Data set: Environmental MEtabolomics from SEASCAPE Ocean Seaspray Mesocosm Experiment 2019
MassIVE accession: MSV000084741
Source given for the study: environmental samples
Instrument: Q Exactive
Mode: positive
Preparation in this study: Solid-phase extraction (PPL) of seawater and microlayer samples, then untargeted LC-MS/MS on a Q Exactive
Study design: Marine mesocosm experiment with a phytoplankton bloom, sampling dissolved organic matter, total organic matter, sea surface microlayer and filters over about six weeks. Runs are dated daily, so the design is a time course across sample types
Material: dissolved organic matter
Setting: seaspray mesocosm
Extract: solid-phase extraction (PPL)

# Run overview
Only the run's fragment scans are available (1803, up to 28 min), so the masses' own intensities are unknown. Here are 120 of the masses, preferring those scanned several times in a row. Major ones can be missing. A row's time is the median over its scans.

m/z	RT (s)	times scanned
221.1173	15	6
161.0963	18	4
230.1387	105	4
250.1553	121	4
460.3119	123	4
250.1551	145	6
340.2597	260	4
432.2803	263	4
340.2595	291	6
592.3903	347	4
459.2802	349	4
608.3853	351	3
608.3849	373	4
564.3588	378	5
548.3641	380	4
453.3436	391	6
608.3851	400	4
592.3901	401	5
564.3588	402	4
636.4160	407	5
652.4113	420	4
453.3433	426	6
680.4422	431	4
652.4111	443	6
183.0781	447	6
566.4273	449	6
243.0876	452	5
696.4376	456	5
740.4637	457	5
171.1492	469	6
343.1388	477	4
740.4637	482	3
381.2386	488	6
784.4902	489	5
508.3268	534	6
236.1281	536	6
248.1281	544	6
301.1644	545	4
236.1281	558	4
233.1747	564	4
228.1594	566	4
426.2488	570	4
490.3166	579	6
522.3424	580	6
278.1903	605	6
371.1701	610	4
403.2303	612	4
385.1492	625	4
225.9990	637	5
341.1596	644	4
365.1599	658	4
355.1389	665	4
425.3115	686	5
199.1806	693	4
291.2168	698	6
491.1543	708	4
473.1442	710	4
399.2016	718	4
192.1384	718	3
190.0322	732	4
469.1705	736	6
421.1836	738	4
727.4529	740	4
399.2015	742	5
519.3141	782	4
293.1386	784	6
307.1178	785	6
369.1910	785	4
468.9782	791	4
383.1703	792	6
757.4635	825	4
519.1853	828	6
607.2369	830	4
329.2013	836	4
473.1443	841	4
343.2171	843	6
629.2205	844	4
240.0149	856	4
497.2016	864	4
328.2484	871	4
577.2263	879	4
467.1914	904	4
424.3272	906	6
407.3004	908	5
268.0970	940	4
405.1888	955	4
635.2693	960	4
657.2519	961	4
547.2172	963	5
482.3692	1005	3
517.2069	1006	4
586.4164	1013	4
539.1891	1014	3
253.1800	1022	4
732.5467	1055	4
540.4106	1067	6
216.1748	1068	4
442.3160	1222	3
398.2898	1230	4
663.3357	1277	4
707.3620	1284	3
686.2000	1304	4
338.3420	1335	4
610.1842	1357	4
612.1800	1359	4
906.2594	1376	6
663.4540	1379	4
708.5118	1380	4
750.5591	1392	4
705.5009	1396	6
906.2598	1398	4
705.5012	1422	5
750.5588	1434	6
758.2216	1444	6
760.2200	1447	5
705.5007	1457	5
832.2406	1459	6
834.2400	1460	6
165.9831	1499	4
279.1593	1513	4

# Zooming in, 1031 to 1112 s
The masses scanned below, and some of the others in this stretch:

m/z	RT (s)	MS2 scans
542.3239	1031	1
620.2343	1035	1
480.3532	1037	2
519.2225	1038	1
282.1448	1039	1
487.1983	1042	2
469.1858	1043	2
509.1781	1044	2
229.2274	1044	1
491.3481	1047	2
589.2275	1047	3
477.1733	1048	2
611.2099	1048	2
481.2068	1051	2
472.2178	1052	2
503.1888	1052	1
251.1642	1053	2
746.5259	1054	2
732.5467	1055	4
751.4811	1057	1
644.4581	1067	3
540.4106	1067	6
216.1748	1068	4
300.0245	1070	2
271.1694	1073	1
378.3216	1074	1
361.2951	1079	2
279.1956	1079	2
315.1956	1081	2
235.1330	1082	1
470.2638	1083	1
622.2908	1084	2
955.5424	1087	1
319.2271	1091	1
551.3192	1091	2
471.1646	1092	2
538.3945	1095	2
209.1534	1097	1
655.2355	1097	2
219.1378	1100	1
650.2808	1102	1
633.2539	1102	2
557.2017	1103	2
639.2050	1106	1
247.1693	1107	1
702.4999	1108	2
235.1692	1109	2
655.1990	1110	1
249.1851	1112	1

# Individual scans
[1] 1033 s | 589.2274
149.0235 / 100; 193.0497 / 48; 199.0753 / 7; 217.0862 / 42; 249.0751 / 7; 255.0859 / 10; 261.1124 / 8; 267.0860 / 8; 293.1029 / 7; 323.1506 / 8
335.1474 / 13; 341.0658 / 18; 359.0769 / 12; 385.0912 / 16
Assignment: Ion C30H37O12+, likely [M+H]+ of C30H36O12; structure open. Confidence 0.76.

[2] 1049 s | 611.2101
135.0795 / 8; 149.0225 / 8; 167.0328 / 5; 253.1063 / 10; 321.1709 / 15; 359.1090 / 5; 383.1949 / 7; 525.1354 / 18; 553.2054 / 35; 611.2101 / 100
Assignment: This mass peaks at the same time as that of scan 1, and together they fit one molecule, C30H36O12, as [M+H]+ there and [M+Na]+ here. That would make the ion C30H36NaO12+.

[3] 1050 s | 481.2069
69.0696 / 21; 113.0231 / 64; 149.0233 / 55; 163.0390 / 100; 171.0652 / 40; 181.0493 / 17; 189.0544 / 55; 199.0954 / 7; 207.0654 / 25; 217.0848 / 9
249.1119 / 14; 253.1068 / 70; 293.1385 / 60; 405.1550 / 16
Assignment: Ion C24H33O10+, likely [M+H]+ of C24H32O10; structure open. Confidence 0.73.

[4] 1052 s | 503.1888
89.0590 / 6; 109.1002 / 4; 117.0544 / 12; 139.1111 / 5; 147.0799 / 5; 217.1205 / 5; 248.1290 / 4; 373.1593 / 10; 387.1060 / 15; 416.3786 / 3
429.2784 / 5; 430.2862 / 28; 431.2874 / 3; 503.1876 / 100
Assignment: Appears at about the same time as scan 3, and the two masses fit one molecule, C24H32O10, as [M+H]+ there and [M+Na]+ here. The ion is then C24H32NaO10+.

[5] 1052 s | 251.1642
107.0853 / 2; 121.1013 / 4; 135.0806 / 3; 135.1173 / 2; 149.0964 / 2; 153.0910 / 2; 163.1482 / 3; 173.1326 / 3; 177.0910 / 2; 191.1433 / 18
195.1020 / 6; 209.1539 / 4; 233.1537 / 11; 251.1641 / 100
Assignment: The ion is C15H23O3+. Confidence 1.00.

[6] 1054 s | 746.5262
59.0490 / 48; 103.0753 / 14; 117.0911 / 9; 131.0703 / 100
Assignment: Ion C36H76NO14+, likely [M+NH4]+ of C36H72O14; structure open. Confidence 0.93. Class: Organooxygen compounds.
Candidates for C36H72O14 [M+NH4]+, with the chance of each:
CC(O)COC(C)COC(C)COC(C)COC(C)COC(C)COC(C)COC(C)COC(C)COC(C)COC(C)COCCC(=O)O (0.16)
none of these (0.84)

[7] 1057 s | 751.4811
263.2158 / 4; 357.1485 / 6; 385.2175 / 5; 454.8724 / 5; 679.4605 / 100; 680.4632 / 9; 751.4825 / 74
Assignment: Elutes with scan 6, and together they fit one molecule, C36H72O14, as [M+NH4]+ there and [M+Na]+ here. That would make the ion C36H72NaO14+.

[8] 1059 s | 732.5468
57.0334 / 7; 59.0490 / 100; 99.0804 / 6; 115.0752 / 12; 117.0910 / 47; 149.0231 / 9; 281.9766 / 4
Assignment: Best structure, with high confidence: PPG (12), CC(O)COC(C)COC(C)COC(C)COC(C)COC(C)COC(C)COC(C)COC(C)COC(C)COC(C)COC(C)CO (C36H74O13, [M+NH4]+). Confidence 0.91. Class: Organooxygen compounds.
Candidates for C36H74O13 [M+NH4]+, with the chance of each:
PPG (12), CC(O)COC(C)COC(C)COC(C)COC(C)COC(C)COC(C)COC(C)COC(C)COC(C)COC(C)COC(C)CO (0.91)
none of these (0.09)

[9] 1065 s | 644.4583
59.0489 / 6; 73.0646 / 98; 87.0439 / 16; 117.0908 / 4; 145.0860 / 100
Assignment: Ion C31H66NO12+, likely [M+NH4]+ of C31H62O12; structure open. Confidence 0.74.

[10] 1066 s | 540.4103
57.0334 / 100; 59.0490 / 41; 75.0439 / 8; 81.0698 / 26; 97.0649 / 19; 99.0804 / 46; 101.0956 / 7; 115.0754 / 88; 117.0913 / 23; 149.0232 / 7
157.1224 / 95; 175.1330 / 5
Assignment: Ion C27H58NO9+, likely [M+NH4]+ of C27H54O9; structure open. Confidence 0.90. Class: Organooxygen compounds.
Candidates for C27H54O9 [M+NH4]+, with the chance of each:
C=CCOCC(C)OCC(C)OCC(C)OCC(C)OCC(C)OCC(C)OCC(C)OCC(C)O (in silico) (0.19)
C=CCOC(C)COC(C)COC(C)COC(C)COC(C)COC(C)COC(C)COC(C)CO (in silico) (0.03)
none of these (0.78)

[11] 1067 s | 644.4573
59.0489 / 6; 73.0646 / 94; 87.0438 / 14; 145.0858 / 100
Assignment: Ion C31H66NO12+, likely [M+NH4]+ of C31H62O12; structure open. Confidence 0.74.

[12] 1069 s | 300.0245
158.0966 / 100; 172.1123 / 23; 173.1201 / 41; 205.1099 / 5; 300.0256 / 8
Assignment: No formula scored well. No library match.

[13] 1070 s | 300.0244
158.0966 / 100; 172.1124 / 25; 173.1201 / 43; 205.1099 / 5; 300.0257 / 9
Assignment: No formula scored well. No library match.

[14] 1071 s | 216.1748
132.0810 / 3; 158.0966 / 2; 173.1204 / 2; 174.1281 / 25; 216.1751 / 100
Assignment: The ion is C15H22N+. Confidence 1.00.

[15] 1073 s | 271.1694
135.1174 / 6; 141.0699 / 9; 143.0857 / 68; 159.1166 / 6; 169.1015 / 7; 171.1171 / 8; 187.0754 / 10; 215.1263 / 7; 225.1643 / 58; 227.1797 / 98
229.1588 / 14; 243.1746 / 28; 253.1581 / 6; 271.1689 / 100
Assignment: The ion is C18H23O2+. Confidence 0.98.

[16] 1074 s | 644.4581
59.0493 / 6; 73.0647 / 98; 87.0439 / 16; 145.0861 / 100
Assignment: Ion C31H66NO12+, likely [M+NH4]+ of C31H62O12; structure open. Confidence 0.74.

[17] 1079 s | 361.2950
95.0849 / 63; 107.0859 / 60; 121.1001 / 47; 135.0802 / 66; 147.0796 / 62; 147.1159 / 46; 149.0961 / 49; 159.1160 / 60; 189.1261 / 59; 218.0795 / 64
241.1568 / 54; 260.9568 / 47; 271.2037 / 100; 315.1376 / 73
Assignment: Ion formula probably C20H41O5+. This scan alone may not settle the call.

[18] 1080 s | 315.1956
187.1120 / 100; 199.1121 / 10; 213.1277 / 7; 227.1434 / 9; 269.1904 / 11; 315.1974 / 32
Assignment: [M+H]+, C20H26O3, CC(C)c1ccc2c(c1)C(=O)CC1C(C)(C(=O)O)CCCC21C, 1,4a-dimethyl-9-oxo-7-propan-2-yl-3,4,10,10a-tetrahydro-2H-phenanthrene-1-carboxylic acid [level 2]. Belongs to Lipids and lipid-like molecules / Prenol lipids.

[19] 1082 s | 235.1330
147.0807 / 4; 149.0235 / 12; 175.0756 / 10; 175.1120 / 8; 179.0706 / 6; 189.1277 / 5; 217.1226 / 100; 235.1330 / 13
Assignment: Ion C14H19O3+, likely [M+H]+ of C14H18O3; structure open. Confidence 0.85.

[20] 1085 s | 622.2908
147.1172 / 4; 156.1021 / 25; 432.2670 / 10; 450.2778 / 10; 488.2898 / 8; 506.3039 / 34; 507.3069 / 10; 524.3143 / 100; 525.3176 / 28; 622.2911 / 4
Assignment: Mass differences fit H3PO4 to 524.3143. Fragments with one fitting formula: 156.1021 C8H14NO2+. No formula scored well. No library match.

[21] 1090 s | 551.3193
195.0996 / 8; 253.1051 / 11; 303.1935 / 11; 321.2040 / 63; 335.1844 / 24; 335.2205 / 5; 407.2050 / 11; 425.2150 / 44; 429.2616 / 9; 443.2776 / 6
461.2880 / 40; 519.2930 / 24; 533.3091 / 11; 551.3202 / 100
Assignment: Ion C28H48NaO9+, likely [M+Na]+ of C28H48O9; structure open. Confidence 0.99.

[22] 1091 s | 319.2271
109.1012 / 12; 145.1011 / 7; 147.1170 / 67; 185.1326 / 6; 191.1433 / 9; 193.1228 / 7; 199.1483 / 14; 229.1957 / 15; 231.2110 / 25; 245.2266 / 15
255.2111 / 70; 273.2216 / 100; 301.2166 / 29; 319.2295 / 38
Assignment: Ion C20H31O3+, likely [M+H]+ of C20H30O3; structure open. Confidence 0.74.
Candidates for C20H30O3 [M+H]+, with the chance of each:
Isosteviol, CC12CCC3C(CCC4C(C)(C(=O)O)CCCC34C)(CC1=O)C2 (0.19)
CC12CCC3C(CCC4C(C)(C(=O)O)CCCC43C)(C1)C(=O)C2 (0.08)
Steviol, C=C1CC23CCC4C(C)(C(=O)O)CCCC4(C)C2CCC1(O)C3 (0.05)
none of these (0.68)

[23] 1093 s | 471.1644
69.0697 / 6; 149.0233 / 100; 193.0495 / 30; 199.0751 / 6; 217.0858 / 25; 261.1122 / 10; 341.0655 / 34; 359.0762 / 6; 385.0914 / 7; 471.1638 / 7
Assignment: The ion is C25H27O9+. May be an in-source fragment. Confidence 0.92.

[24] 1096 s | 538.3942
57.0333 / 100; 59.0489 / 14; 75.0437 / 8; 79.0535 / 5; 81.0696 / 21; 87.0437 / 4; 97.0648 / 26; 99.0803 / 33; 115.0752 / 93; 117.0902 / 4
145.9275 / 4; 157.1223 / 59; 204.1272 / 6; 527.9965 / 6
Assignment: Ion C27H56NO9+, likely [M+NH4]+ of C27H52O9; structure open. Confidence 0.93. Class: Organooxygen compounds.

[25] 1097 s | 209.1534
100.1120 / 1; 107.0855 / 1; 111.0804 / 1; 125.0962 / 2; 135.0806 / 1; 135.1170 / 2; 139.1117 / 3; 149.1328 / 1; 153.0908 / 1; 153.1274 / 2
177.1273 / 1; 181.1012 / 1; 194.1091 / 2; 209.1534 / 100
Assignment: The ion is C13H21O2+. Confidence 0.99.

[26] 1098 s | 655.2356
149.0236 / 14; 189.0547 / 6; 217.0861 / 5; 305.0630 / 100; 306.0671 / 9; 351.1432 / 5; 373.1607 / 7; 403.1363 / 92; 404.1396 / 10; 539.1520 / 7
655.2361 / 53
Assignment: Ion formula probably C32H40NaO13+. Confidence 0.69.

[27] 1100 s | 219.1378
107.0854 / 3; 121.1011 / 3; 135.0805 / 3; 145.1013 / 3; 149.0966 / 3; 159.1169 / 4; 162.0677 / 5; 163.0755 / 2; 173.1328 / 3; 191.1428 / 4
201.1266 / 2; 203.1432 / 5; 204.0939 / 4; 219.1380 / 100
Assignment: The ion is C14H19O2+. Confidence 0.98.

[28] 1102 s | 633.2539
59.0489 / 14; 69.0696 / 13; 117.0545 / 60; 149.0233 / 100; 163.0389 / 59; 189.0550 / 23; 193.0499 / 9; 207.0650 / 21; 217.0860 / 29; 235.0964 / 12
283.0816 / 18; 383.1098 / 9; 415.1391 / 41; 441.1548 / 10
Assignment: Ion C32H41O13+, likely [M+H]+ of C32H40O13; structure open. Confidence 0.73.

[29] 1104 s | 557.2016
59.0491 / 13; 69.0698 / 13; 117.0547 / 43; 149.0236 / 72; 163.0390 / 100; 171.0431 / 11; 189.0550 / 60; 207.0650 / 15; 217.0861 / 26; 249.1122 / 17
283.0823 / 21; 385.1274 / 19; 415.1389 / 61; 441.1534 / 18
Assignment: Ion formula probably C29H33O11+. Confidence 0.82.

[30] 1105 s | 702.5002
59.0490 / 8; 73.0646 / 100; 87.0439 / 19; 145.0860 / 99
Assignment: Ion formula probably C34H72NO13+. Confidence 0.68.

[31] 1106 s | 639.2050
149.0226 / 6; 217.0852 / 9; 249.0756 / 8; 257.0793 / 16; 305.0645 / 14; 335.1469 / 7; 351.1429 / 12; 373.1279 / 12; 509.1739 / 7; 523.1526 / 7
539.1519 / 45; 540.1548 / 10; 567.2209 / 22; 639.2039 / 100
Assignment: Ion C31H36NaO13+, likely [M+Na]+ of C31H36O13; structure open. Confidence 0.95.

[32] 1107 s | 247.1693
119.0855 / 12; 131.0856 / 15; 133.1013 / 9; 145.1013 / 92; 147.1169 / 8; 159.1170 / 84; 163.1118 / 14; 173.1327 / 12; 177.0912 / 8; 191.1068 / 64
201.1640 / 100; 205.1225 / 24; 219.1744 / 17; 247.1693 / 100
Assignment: The ion is C16H23O2+. Confidence 1.00.

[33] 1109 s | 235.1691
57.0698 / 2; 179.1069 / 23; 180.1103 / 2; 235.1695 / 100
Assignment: Best structure, with high confidence: 3,5-Ditert-butyl-4-hydroxybenzaldehyde, CC(C)(C)c1cc(C=O)cc(C(C)(C)C)c1O (C15H22O2, [M+H]+). Confidence 0.91.
Candidates for C15H22O2 [M+H]+, with the chance of each:
3,5-Ditert-butyl-4-hydroxybenzaldehyde, CC(C)(C)c1cc(C=O)cc(C(C)(C)C)c1O (0.91)
3,5-Di-tert-butylsalicylaldehyde, CC(C)(C)c1cc(C=O)c(O)c(C(C)(C)C)c1 (0.05)
none of these (0.04)

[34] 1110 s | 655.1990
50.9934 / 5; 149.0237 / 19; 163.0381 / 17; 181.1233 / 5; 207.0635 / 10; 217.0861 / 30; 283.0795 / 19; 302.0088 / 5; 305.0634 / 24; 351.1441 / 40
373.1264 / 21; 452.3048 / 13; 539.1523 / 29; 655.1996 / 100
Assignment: Ion C31H36NaO14+, likely [M+Na]+ of C31H36O14; structure open. Confidence 0.94.

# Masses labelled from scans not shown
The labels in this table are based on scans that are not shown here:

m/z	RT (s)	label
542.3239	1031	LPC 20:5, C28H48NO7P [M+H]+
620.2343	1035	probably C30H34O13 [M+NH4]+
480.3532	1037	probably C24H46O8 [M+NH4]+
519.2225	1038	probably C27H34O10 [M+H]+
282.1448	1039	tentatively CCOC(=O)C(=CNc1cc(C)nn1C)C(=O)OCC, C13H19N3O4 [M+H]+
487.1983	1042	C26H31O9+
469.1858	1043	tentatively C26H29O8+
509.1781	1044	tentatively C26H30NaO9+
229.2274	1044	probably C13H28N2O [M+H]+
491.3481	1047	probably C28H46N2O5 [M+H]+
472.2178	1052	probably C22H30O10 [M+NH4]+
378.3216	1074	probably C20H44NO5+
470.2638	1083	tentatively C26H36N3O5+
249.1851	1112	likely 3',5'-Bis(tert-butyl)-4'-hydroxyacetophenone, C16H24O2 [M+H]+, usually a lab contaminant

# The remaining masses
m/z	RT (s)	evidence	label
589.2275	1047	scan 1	probably C30H36O12 [M+H]+
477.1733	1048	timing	probably [M+Na]+ of the molecule that gives 472.2178 (C22H30O10)
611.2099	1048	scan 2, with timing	probably [M+Na]+ of the molecule that gives 589.2275 (C30H36O12)
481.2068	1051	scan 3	probably C24H32O10 [M+H]+
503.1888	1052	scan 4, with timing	probably [M+Na]+ of the molecule that gives 481.2068 (C24H32O10)
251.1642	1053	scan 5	C15H23O3+
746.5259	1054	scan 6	probably C36H72O14 [M+NH4]+
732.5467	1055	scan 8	PPG (12), C36H74O13 [M+NH4]+, usually a lab contaminant
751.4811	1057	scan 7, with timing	probably [M+Na]+ of the molecule that gives 746.5259 (C36H72O14)
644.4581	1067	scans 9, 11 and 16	probably C31H62O12 [M+NH4]+
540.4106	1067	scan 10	probably C27H54O9 [M+NH4]+
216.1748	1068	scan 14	C15H22N+
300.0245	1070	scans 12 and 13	unlabelled
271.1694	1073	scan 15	C18H23O2+
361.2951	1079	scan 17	tentatively C20H41O5+
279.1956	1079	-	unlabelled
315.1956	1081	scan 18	putatively 1,4a-dimethyl-9-oxo-7-propan-2-yl-3,4,10,10a-tetrahydro-2H-phenanthrene-1-carboxylic acid, C20H26O3 [M+H]+
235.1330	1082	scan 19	probably C14H18O3 [M+H]+
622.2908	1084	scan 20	unlabelled
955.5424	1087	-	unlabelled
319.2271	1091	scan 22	probably C20H30O3 [M+H]+
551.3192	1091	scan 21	probably C28H48O9 [M+Na]+
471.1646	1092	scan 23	probably C25H27O9+
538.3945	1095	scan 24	probably C27H52O9 [M+NH4]+
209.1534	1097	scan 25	C13H21O2+
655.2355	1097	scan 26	tentatively C32H40NaO13+
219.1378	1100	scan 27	C14H19O2+
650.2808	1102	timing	probably [M+NH4]+ of the molecule that gives 633.2539 (C32H40O13)
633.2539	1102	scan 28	probably C32H40O13 [M+H]+
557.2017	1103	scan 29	tentatively C29H33O11+
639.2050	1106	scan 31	probably C31H36O13 [M+Na]+
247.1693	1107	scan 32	C16H23O2+
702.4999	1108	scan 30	tentatively C34H72NO13+
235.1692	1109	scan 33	3,5-Ditert-butyl-4-hydroxybenzaldehyde, C15H22O2 [M+H]+, usually a lab contaminant
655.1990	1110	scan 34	probably C31H36O14 [M+Na]+

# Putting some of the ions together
- At 1047 s, 2 masses probably come from one molecule, C30H36O12: 589.2275 [M+H]+ and 611.2099 [M+Na]+.
- At 1051 s, 2 masses probably come from one molecule, C24H32O10: 481.2068 [M+H]+ and 503.1888 [M+Na]+.
- At 1052 s, 2 masses probably come from one molecule, C22H30O10: 472.2178 [M+NH4]+ and 477.1733 [M+Na]+.
- At 1054 s, 2 masses probably come from one molecule, C36H72O14: 746.5259 [M+NH4]+ and 751.4811 [M+Na]+.
- At 1102 s, 2 masses probably come from one molecule, C32H40O13: 633.2539 [M+H]+ and 650.2808 [M+NH4]+.